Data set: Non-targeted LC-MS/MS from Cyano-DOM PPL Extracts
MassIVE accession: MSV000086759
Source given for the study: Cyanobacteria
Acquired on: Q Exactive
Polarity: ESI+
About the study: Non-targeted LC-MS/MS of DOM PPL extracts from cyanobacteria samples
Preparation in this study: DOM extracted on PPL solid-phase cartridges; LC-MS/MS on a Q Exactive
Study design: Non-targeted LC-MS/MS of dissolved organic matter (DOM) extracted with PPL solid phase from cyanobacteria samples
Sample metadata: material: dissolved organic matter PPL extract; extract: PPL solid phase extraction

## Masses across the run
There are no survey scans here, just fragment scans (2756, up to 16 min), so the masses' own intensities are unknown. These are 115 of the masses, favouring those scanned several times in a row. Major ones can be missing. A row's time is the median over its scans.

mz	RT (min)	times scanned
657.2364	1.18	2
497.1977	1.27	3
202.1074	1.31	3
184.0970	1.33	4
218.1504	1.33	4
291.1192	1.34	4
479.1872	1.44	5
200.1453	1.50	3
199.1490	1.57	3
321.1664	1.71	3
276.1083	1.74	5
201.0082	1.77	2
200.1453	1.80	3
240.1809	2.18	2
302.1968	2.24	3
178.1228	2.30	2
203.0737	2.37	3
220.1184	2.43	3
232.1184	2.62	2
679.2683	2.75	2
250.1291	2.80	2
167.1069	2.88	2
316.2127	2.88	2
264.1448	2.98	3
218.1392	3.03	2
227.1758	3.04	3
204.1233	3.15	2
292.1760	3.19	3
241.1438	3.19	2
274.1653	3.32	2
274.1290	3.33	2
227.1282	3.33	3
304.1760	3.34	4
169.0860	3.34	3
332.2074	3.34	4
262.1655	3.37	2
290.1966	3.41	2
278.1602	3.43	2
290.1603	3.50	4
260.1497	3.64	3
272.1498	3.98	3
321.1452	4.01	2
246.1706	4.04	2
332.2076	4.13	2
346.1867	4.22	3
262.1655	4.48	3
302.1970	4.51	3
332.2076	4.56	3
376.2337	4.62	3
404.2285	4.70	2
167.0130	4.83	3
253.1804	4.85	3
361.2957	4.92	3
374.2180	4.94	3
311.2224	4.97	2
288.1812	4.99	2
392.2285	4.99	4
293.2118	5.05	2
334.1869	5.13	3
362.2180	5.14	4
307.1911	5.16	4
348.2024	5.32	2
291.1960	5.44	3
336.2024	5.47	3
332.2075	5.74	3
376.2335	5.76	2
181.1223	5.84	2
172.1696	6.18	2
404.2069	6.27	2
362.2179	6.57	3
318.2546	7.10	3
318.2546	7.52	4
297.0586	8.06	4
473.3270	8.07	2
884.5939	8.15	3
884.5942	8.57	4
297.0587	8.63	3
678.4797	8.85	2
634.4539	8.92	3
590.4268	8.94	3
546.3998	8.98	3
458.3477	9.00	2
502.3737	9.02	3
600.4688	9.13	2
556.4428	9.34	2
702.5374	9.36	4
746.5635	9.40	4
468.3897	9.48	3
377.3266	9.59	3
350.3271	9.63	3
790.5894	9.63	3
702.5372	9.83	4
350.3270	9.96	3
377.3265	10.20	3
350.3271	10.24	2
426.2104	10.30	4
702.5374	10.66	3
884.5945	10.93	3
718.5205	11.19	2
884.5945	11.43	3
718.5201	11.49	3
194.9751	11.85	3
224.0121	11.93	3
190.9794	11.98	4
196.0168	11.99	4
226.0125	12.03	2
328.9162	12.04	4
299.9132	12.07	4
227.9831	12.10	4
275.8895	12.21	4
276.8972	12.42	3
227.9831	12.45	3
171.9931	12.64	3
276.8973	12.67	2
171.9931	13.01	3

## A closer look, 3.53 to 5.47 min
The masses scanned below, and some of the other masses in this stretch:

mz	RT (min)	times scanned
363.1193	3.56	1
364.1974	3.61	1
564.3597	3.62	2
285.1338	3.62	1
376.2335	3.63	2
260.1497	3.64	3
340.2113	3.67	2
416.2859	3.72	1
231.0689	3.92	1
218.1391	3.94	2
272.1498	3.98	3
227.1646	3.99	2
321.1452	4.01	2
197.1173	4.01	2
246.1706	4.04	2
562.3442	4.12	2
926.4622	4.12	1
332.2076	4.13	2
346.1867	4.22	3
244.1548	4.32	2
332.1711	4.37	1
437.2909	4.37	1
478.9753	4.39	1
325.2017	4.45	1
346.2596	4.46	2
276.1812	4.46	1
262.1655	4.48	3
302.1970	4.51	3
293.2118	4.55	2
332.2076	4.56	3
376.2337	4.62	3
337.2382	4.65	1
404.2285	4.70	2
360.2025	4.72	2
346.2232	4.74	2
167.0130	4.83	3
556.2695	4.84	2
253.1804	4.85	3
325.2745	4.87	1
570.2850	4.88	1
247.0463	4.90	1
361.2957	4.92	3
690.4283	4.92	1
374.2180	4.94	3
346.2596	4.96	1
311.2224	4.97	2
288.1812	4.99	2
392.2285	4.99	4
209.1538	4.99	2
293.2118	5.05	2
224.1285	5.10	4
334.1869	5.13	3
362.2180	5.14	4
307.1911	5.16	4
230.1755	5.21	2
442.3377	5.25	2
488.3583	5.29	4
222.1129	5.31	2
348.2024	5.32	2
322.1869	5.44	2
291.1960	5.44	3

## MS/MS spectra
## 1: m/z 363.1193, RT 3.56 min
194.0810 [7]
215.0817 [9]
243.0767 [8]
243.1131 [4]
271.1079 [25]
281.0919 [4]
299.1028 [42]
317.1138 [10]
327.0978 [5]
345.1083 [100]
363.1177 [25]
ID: C17H19N2O7+; most likely C17H18N2O7 as [M+H]+. No structure assigned. Confidence 0.98.
Annotated peaks: 194.0810: C10H12NO3+; 215.0817: C12H11N2O2+; 243.0767: C13H11N2O3+; 243.1131: C14H15N2O2+; 271.1079: C15H15N2O3+ loss of C2H4O4; 281.0919: C16H13N2O3+; 299.1028: C16H15N2O4+ loss of CH2O2 + H2O; 317.1138: C16H17N2O5+ loss of CH2O2; 327.0978: C17H15N2O5+ loss of 2 H2O; 345.1083: C17H17N2O6+ loss of H2O; 363.1177: C17H19N2O7+ precursor

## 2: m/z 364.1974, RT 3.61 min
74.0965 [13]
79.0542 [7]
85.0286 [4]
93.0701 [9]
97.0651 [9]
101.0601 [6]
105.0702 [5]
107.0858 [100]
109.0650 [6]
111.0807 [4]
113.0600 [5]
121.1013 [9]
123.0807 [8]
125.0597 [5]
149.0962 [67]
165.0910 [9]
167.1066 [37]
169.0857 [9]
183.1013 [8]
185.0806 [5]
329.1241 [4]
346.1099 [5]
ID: The ion is C16H30NO8+. Confidence 1.00.
Annotated peaks: 79.0542: C6H7+; 85.0286: C4H5O2+; 93.0701: C7H9+; 97.0651: C6H9O+; 101.0601: C5H9O2+; 105.0702: C8H9+; 107.0858: C8H11+; 109.0650: C7H9O+; 111.0807: C7H11O+; 113.0600: C6H9O2+; 121.1013: C9H13+; 123.0807: C8H11O+; 125.0597: C7H9O2+; 149.0962: C10H13O+; 165.0910: C10H13O2+; 167.1066: C10H15O2+; 169.0857: C9H13O3+; 183.1013: C10H15O3+; 185.0806: C9H13O4+

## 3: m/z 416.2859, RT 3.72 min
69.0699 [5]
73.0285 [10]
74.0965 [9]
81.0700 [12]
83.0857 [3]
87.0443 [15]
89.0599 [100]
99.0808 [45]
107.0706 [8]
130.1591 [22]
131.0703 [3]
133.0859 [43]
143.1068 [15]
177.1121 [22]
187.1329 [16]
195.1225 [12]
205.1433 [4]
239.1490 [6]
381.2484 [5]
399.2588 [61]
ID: The ion is C18H42NO9+. Confidence 1.00. Likely class: Organooxygen compounds.
Annotated peaks: 69.0699: C5H9+; 73.0285: C3H5O2+; 81.0700: C6H9+; 87.0443: C4H7O2+; 89.0599: C4H9O2+; 99.0808: C6H11O+; 107.0706: C4H11O3+; 133.0859: C6H13O3+; 143.1068: C8H15O2+; 177.1121: C8H17O4+; 187.1329: C10H19O3+; 195.1225: C8H19O5+; 239.1490: C10H23O6+; 381.2484: C18H37O8+ loss of H2O + NH3; 399.2588: C18H39O9+ loss of NH3

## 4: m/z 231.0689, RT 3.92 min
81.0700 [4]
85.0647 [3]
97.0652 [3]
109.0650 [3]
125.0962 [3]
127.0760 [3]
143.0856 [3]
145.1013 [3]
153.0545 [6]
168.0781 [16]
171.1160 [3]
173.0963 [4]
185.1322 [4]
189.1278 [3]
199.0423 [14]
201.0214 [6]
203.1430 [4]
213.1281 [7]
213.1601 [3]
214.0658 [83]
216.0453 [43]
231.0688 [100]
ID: C10H15O4S+; most likely C10H14O4S as [M+H]+. No structure assigned. Confidence 0.99.
Annotated peaks: 81.0700: C6H9+; 125.0962: C8H13O+; 153.0545: C8H9O3+ loss of C2H6OS; 168.0781: C9H12O3+•; 199.0423: C9H11O3S+ loss of CH4O; 201.0214: C8H9O4S+ loss of C2H6; 214.0658: C10H14O3S+•; 216.0453: C9H12O4S+•; 231.0688: C10H15O4S+ precursor
Possible structures for C10H14O4S [M+H]+ (probability): 1,2,3-trimethoxy-5-methylsulfinylbenzene, COc1cc(S(C)=O)cc(OC)c1OC (5%); COc1cc(OC)c([S+](C)[O-])cc1OC (in silico) (5%); COc1cc([S+](C)[O-])c(C)c(O)c1OC (in silico) (3%); not listed (87%)

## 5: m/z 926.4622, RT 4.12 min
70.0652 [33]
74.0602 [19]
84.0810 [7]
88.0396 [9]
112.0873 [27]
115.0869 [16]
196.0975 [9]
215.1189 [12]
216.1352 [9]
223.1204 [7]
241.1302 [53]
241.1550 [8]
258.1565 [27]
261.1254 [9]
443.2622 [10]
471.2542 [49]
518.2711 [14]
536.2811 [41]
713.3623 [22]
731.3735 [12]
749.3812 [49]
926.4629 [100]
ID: Low-mass fragments fit 115.0869 C5H11N2O+, 88.0396 C3H6NO2+, 84.0810 C5H10N+, 74.0602 C3H8NO+, 70.0652 C4H8N+. Commonly read as 70.0652 (proline immonium), though other structures fit.

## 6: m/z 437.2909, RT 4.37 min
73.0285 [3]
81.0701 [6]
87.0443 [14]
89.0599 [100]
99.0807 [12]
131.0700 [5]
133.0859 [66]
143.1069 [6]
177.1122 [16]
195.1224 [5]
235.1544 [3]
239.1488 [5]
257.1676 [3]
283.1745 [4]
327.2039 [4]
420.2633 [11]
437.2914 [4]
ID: Level 4: C25H41O6+.
Annotated peaks: 81.0701: C6H9+; 87.0443: C4H7O2+; 99.0807: C6H11O+; 131.0700: C6H11O3+; 143.1069: C8H15O2+; 195.1224: C8H19O5+; 239.1488: C10H23O6+; 437.2914: C25H41O6+ precursor

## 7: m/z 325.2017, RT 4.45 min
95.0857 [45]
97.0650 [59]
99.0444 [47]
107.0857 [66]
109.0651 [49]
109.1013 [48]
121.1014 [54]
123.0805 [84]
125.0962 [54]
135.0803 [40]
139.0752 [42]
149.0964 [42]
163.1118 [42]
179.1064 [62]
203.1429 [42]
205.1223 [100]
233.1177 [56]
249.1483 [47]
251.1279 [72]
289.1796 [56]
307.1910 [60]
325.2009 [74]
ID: The ion is C18H29O5+. Confidence 0.99.
Annotated peaks: 95.0857: C7H11+; 97.0650: C6H9O+; 99.0444: C5H7O2+; 107.0857: C8H11+; 109.0651: C7H9O+; 109.1013: C8H13+; 121.1014: C9H13+; 123.0805: C8H11O+; 125.0962: C8H13O+; 135.0803: C9H11O+; 139.0752: C8H11O2+; 149.0964: C10H13O+; 163.1118: C11H15O+; 179.1064: C11H15O2+; 203.1429: C14H19O+; 205.1223: C13H17O2+; 249.1483: C15H21O3+ loss of C3H8O2; 251.1279: C14H19O4+ loss of C4H10O; 289.1796: C18H25O3+ loss of 2 H2O; 307.1910: C18H27O4+ loss of H2O; 325.2009: C18H29O5+ precursor

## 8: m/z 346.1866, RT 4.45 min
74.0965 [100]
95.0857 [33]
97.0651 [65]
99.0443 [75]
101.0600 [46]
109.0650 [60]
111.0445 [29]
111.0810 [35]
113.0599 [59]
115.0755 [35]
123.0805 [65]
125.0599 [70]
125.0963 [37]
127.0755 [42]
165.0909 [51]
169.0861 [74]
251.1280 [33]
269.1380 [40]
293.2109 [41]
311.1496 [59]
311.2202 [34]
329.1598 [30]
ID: The ion is C16H28NO7+. Confidence 0.98.
Annotated peaks: 95.0857: C7H11+; 97.0651: C6H9O+; 99.0443: C5H7O2+; 101.0600: C5H9O2+; 109.0650: C7H9O+; 111.0445: C6H7O2+; 111.0810: C7H11O+; 113.0599: C6H9O2+; 115.0755: C6H11O2+; 123.0805: C8H11O+; 125.0599: C7H9O2+; 125.0963: C8H13O+; 127.0755: C7H11O2+; 165.0909: C10H13O2+; 169.0861: C9H13O3+; 251.1280: C14H19O4+; 269.1380: C14H21O5+ loss of C2H7NO2; 311.1496: C16H23O6+ loss of H2O + NH3; 329.1598: C16H25O7+ loss of NH3

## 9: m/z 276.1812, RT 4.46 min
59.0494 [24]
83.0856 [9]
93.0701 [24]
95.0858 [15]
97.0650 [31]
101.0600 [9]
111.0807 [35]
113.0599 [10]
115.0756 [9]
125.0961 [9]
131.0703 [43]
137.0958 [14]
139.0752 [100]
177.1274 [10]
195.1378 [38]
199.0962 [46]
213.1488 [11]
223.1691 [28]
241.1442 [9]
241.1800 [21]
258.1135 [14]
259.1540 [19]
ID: C13H26NO5+; most likely C13H22O5 as [M+NH4]+. No structure assigned. Confidence 0.94.
Annotated peaks: 59.0494: C3H7O+; 83.0856: C6H11+; 93.0701: C7H9+; 95.0858: C7H11+; 97.0650: C6H9O+; 101.0600: C5H9O2+; 111.0807: C7H11O+; 113.0599: C6H9O2+; 115.0756: C6H11O2+; 125.0961: C8H13O+; 131.0703: C6H11O3+; 137.0958: C9H13O+; 139.0752: C8H11O2+; 177.1274: C12H17O+; 195.1378: C12H19O2+; 199.0962: C10H15O4+; 213.1488: C12H21O3+ loss of CH5NO2; 241.1442: C13H21O4+ loss of H2O + NH3; 259.1540: C13H23O5+ loss of NH3

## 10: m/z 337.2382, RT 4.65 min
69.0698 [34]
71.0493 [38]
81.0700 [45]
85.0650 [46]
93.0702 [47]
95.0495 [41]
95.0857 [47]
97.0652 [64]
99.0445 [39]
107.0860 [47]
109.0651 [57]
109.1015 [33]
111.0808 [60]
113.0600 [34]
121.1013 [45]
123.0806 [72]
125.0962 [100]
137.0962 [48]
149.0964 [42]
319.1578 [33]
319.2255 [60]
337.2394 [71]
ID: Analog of FA 18:4;O; mass difference +44.0262, +C2H4O. Likely C20H32O4, observed as [M+H]+. The scaffold is a hypothesis.
Annotated peaks: 69.0698: C5H9+; 71.0493: C4H7O+; 81.0700: C6H9+; 93.0702: C7H9+; 95.0495: C6H7O+; 95.0857: C7H11+; 97.0652: C6H9O+; 99.0445: C5H7O2+; 107.0860: C8H11+; 109.1015: C8H13+; 111.0808: C7H11O+; 113.0600: C6H9O2+; 121.1013: C9H13+; 123.0806: C8H11O+; 125.0962: C8H13O+; 137.0962: C9H13O+; 149.0964: C10H13O+; 319.2255: C20H31O3+ loss of H2O; 337.2394: C20H33O4+ precursor

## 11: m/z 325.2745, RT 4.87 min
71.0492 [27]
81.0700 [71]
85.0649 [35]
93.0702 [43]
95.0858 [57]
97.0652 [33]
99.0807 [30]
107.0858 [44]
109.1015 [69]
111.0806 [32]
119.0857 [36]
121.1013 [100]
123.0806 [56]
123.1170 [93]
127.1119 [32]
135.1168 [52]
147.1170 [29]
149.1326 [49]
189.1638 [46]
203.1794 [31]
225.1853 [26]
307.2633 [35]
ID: The ion is C20H37O3+. Confidence 0.99.
Annotated peaks: 71.0492: C4H7O+; 81.0700: C6H9+; 85.0649: C5H9O+; 93.0702: C7H9+; 95.0858: C7H11+; 97.0652: C6H9O+; 99.0807: C6H11O+; 107.0858: C8H11+; 109.1015: C8H13+; 111.0806: C7H11O+; 119.0857: C9H11+; 121.1013: C9H13+; 123.0806: C8H11O+; 123.1170: C9H15+; 127.1119: C8H15O+; 135.1168: C10H15+; 147.1170: C11H15+; 149.1326: C11H17+; 225.1853: C14H25O2+; 307.2633: C20H35O2+ loss of H2O

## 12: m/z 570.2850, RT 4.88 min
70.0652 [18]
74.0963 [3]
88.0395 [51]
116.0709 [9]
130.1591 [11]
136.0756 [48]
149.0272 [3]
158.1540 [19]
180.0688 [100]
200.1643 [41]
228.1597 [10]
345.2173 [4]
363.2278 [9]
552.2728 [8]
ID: C27H44N3O8S+; most likely C27H43N3O8S as [M+H]+. No structure assigned. Confidence 0.97. Likely class: Peptidomimetics.
Annotated peaks: 70.0652: C4H8N+; 88.0395: C3H6NO2+; 116.0709: C5H10NO2+; 130.1591: C8H20N+; 136.0756: C8H10NO+; 158.1540: C9H20NO+; 180.0688: C6H14NO3S+; 200.1643: C11H22NO2+; 228.1597: C12H22NO3+; 345.2173: C20H29N2O3+; 363.2278: C20H31N2O4+; 552.2728: C27H42N3O7S+ loss of H2O

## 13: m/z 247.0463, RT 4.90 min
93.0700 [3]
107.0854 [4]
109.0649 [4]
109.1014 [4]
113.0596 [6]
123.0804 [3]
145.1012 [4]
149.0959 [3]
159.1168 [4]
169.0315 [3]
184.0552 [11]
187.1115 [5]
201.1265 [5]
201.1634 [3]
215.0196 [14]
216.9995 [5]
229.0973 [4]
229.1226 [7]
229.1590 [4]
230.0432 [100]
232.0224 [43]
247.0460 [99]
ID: C10H15O3S2+; most likely C10H14O3S2 as [M+H]+. No structure assigned. Confidence 0.93.
Annotated peaks: 109.1014: C8H13+; 113.0596: C6H9O2+; 184.0552: C9H12O2S+•; 215.0196: C9H11O2S2+ loss of CH4O; 216.9995: C8H9O3S2+ loss of C2H6; 230.0432: C10H14O2S2+•; 232.0224: C9H12O3S2+•; 247.0460: C10H15O3S2+ precursor

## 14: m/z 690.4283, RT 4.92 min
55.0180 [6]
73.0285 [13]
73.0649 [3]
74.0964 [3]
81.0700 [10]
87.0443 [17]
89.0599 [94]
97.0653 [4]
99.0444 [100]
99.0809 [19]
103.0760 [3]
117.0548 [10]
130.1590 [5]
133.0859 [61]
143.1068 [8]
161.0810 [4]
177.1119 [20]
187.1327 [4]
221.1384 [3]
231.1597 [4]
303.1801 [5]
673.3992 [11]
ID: C31H64NO15+; most likely C31H60O15 as [M+NH4]+. No structure assigned. Confidence 0.98. Likely class: Organooxygen compounds.
Annotated peaks: 55.0180: C3H3O+; 73.0285: C3H5O2+; 81.0700: C6H9+; 87.0443: C4H7O2+; 89.0599: C4H9O2+; 97.0653: C6H9O+; 99.0444: C5H7O2+; 99.0809: C6H11O+; 117.0548: C5H9O3+; 133.0859: C6H13O3+; 143.1068: C8H15O2+; 161.0810: C7H13O4+; 177.1119: C8H17O4+; 187.1327: C10H19O3+; 231.1597: C12H23O4+; 303.1801: C15H27O6+; 673.3992: C31H61O15+ loss of NH3
Possible structures for C31H60O15 [M+NH4]+ (probability): C#CCOCCOCCOCCOCCOCCOCCOCCOCCOCCOCCOCCOCCOCCOCCO (19%); C=CC(=O)OCCOCCOCCOCCOCCOCCOCCOCCOCCOCCOCCOCCOCCOCC (6%); not listed (75%)

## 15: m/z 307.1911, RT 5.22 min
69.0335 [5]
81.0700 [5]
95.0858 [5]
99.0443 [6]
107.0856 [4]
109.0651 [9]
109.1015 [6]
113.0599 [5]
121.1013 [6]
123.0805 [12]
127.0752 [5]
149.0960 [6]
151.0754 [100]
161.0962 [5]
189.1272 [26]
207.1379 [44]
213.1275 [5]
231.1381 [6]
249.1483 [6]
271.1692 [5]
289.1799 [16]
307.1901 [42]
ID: The ion is C18H27O4+. Confidence 0.96.
Annotated peaks: 69.0335: C4H5O+; 81.0700: C6H9+; 95.0858: C7H11+; 99.0443: C5H7O2+; 107.0856: C8H11+; 109.0651: C7H9O+; 109.1015: C8H13+; 113.0599: C6H9O2+; 121.1013: C9H13+; 123.0805: C8H11O+; 127.0752: C7H11O2+; 149.0960: C10H13O+; 151.0754: C9H11O2+; 161.0962: C11H13O+; 189.1272: C13H17O+; 207.1379: C13H19O2+; 213.1275: C15H17O+; 231.1381: C15H19O2+ loss of C3H8O2; 249.1483: C15H21O3+ loss of C3H6O; 271.1692: C18H23O2+ loss of 2 H2O; 289.1799: C18H25O3+ loss of H2O; 307.1901: C18H27O4+ precursor

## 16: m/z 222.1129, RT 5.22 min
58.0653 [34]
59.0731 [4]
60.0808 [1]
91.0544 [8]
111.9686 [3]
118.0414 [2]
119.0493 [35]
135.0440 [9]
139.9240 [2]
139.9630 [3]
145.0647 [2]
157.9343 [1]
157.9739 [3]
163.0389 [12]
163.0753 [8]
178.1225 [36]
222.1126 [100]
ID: The ion is C12H16NO3+. Confidence 1.00.
Annotated peaks: 58.0653: C3H8N+; 91.0544: C7H7+; 119.0493: C8H7O+; 135.0440: C8H7O2+ loss of C4H9NO; 145.0647: C10H9O+ loss of C2H7NO2; 163.0389: C9H7O3+ loss of C3H9N; 163.0753: C10H11O2+ loss of C2H5NO; 178.1225: C11H16NO+ loss of CO2; 222.1126: C12H16NO3+ precursor
Possible structures for C12H16NO3 [M]+ (probability): C[N+](C)(C)CC(=O)c1ccc(C(=O)O)cc1 (in silico) (9%); C[N+](C)(C)C(C(=O)O)C(=O)c1ccccc1 (in silico) (7%); not listed (84%)

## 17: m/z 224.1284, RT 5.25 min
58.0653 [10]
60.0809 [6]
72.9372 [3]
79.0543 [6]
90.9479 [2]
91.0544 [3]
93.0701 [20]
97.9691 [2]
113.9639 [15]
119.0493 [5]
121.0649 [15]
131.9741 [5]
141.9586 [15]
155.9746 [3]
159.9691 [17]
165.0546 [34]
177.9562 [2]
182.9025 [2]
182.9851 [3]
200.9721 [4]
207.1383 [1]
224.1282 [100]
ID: The ion is C12H18NO3+. Confidence 1.00.
Annotated peaks: 58.0653: C3H8N+; 60.0809: C3H10N+; 79.0543: C6H7+; 91.0544: C7H7+; 93.0701: C7H9+; 119.0493: C8H7O+; 121.0649: C8H9O+; 165.0546: C9H9O3+ loss of C3H9N; 224.1282: C12H18NO3+ precursor

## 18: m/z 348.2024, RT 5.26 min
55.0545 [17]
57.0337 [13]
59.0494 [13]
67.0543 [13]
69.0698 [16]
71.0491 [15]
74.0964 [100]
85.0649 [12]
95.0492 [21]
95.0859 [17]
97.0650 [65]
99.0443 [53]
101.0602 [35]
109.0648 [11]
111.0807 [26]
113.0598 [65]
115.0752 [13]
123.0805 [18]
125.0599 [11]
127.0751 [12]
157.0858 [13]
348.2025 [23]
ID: Best ion formula, uncertain: C16H30NO7+. Confidence 0.65.
Annotated peaks: 55.0545: C4H7+; 57.0337: C3H5O+; 59.0494: C3H7O+; 67.0543: C5H7+; 69.0698: C5H9+; 71.0491: C4H7O+; 85.0649: C5H9O+; 95.0492: C6H7O+; 95.0859: C7H11+; 97.0650: C6H9O+; 99.0443: C5H7O2+; 101.0602: C5H9O2+; 109.0648: C7H9O+; 111.0807: C7H11O+; 113.0598: C6H9O2+; 115.0752: C6H11O2+; 123.0805: C8H11O+; 125.0599: C7H9O2+; 127.0751: C7H11O2+; 157.0858: C8H13O3+; 348.2025: C16H30NO7+ precursor

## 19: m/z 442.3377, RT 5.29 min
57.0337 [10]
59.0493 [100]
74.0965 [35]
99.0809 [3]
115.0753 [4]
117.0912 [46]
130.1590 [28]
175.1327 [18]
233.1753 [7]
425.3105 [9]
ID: The ion is C21H48NO8+. Confidence 0.97. Likely class: Organooxygen compounds.
Annotated peaks: 57.0337: C3H5O+; 59.0493: C3H7O+; 115.0753: C6H11O2+; 117.0912: C6H13O2+; 175.1327: C9H19O3+; 233.1753: C12H25O4+; 425.3105: C21H45O8+ loss of NH3

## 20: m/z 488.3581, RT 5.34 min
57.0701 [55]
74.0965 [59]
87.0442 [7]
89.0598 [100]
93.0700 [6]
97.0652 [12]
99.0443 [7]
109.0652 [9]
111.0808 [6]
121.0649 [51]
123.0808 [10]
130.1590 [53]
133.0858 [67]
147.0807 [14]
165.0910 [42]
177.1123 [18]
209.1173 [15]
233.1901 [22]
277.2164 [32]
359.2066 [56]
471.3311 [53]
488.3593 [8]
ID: Best ion formula, uncertain: C26H50NO7+. Confidence 0.90.
Annotated peaks: 57.0701: C4H9+; 87.0442: C4H7O2+; 93.0700: C7H9+; 97.0652: C6H9O+; 99.0443: C5H7O2+; 109.0652: C7H9O+; 111.0808: C7H11O+; 121.0649: C8H9O+; 123.0808: C8H11O+; 147.0807: C10H11O+; 165.0910: C10H13O2+; 209.1173: C12H17O3+; 233.1901: C16H25O+; 359.2066: C18H31O7+; 471.3311: C26H47O7+ loss of NH3; 488.3593: C26H50NO7+ precursor

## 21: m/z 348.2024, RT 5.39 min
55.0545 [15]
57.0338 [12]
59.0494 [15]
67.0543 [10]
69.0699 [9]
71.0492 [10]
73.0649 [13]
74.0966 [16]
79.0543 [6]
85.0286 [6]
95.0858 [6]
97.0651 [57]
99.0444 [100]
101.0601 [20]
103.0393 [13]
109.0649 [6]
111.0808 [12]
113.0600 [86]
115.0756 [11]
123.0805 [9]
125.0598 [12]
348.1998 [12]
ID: The ion is C16H30NO7+. Confidence 0.96.
Annotated peaks: 55.0545: C4H7+; 57.0338: C3H5O+; 59.0494: C3H7O+; 67.0543: C5H7+; 69.0699: C5H9+; 71.0492: C4H7O+; 73.0649: C4H9O+; 79.0543: C6H7+; 85.0286: C4H5O2+; 95.0858: C7H11+; 97.0651: C6H9O+; 99.0444: C5H7O2+; 101.0601: C5H9O2+; 103.0393: C4H7O3+; 109.0649: C7H9O+; 111.0808: C7H11O+; 113.0600: C6H9O2+; 115.0756: C6H11O2+; 123.0805: C8H11O+; 125.0598: C7H9O2+; 348.1998: C16H30NO7+ precursor

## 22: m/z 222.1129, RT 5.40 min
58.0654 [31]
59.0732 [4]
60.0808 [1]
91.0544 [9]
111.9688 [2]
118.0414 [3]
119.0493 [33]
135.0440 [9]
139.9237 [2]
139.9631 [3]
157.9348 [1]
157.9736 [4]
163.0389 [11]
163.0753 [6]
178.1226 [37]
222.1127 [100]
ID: The ion is C12H16NO3+. Confidence 1.00.
Annotated peaks: 58.0654: C3H8N+; 91.0544: C7H7+; 119.0493: C8H7O+; 135.0440: C8H7O2+ loss of C4H9NO; 163.0389: C9H7O3+ loss of C3H9N; 163.0753: C10H11O2+ loss of C2H5NO; 178.1226: C11H16NO+ loss of CO2; 222.1127: C12H16NO3+ precursor
Possible structures for C12H16NO3 [M]+ (probability): C[N+](C)(C)CC(=O)c1ccc(C(=O)O)cc1 (in silico) (9%); C[N+](C)(C)C(C(=O)O)C(=O)c1ccccc1 (in silico) (7%); not listed (84%)

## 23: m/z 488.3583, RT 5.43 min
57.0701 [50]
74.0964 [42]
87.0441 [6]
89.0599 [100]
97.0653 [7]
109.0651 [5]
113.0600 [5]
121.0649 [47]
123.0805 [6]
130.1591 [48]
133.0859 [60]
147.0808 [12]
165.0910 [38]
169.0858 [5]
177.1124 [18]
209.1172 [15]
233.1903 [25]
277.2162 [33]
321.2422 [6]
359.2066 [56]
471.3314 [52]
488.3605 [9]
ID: The ion is C26H50NO7+. Confidence 1.00. Likely class: Benzene and substituted derivatives.
Annotated peaks: 57.0701: C4H9+; 87.0441: C4H7O2+; 97.0653: C6H9O+; 109.0651: C7H9O+; 113.0600: C6H9O2+; 121.0649: C8H9O+; 123.0805: C8H11O+; 147.0808: C10H11O+; 165.0910: C10H13O2+; 169.0858: C9H13O3+; 209.1172: C12H17O3+; 233.1903: C16H25O+; 359.2066: C18H31O7+; 471.3314: C26H47O7+ loss of NH3; 488.3605: C26H50NO7+ precursor

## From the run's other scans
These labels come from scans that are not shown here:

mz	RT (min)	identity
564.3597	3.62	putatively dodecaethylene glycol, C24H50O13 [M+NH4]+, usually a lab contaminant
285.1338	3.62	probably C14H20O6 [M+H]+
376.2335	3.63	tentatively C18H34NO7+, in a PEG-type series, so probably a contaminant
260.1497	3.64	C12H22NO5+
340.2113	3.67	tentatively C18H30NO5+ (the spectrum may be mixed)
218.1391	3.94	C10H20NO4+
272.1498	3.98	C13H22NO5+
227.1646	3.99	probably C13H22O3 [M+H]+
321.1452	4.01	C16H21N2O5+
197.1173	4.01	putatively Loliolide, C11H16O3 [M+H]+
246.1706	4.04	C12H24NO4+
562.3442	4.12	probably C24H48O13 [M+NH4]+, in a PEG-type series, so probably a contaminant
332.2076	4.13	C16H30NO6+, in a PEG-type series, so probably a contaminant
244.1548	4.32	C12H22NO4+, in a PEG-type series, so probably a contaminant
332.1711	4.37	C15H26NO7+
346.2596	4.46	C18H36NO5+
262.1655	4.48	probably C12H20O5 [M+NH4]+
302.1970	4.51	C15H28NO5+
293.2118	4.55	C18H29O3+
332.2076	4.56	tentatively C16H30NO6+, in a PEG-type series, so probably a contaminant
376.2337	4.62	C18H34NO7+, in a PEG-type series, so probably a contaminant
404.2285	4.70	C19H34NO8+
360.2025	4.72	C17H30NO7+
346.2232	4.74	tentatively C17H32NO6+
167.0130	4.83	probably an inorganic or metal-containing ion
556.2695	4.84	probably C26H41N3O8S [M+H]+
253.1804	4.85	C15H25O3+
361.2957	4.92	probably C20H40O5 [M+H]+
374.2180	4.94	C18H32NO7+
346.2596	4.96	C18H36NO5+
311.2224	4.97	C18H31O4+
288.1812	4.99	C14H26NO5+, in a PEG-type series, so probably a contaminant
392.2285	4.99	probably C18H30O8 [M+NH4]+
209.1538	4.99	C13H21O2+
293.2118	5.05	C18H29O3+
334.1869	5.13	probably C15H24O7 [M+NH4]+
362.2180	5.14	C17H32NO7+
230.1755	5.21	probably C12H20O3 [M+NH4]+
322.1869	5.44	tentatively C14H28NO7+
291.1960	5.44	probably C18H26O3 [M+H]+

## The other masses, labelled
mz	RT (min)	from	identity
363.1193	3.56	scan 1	probably C17H18N2O7 [M+H]+
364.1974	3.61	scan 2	C16H30NO8+
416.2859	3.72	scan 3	C18H42NO9+, in a PEG-type series, so probably a contaminant
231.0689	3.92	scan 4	probably C10H14O4S [M+H]+
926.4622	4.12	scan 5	unlabelled
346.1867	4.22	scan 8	C16H28NO7+
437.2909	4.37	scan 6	C25H41O6+, in a PEG-type series, so probably a contaminant
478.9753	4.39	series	probably a PEG-type polymer or detergent, in a series with steps of C2H4O
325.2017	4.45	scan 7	C18H29O5+
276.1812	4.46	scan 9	probably C13H22O5 [M+NH4]+
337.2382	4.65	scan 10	probably C20H32O4 [M+H]+
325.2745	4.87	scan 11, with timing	probably [M+H-2H2O]+ of the molecule that gives 361.2957 (C20H40O5)
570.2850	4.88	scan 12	probably C27H43N3O8S [M+H]+
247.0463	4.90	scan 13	probably C10H14O3S2 [M+H]+
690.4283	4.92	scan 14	probably C31H60O15 [M+NH4]+, in a PEG-type series, so probably a contaminant
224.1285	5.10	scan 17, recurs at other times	C12H18NO3+ (perhaps background, or a peak's tail)
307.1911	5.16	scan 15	C18H27O4+
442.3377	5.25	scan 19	C21H48NO8+
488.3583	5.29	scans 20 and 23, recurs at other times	tentatively C26H50NO7+ (perhaps background, or a peak's tail)
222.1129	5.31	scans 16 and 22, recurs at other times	C12H16NO3+ (perhaps background, or a peak's tail)
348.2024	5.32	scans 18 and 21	tentatively C16H30NO7+

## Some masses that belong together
- At 4.92 min, 2 masses probably come from one molecule, C20H40O5: 361.2957 [M+H]+ and 325.2745 [M+H-2H2O]+.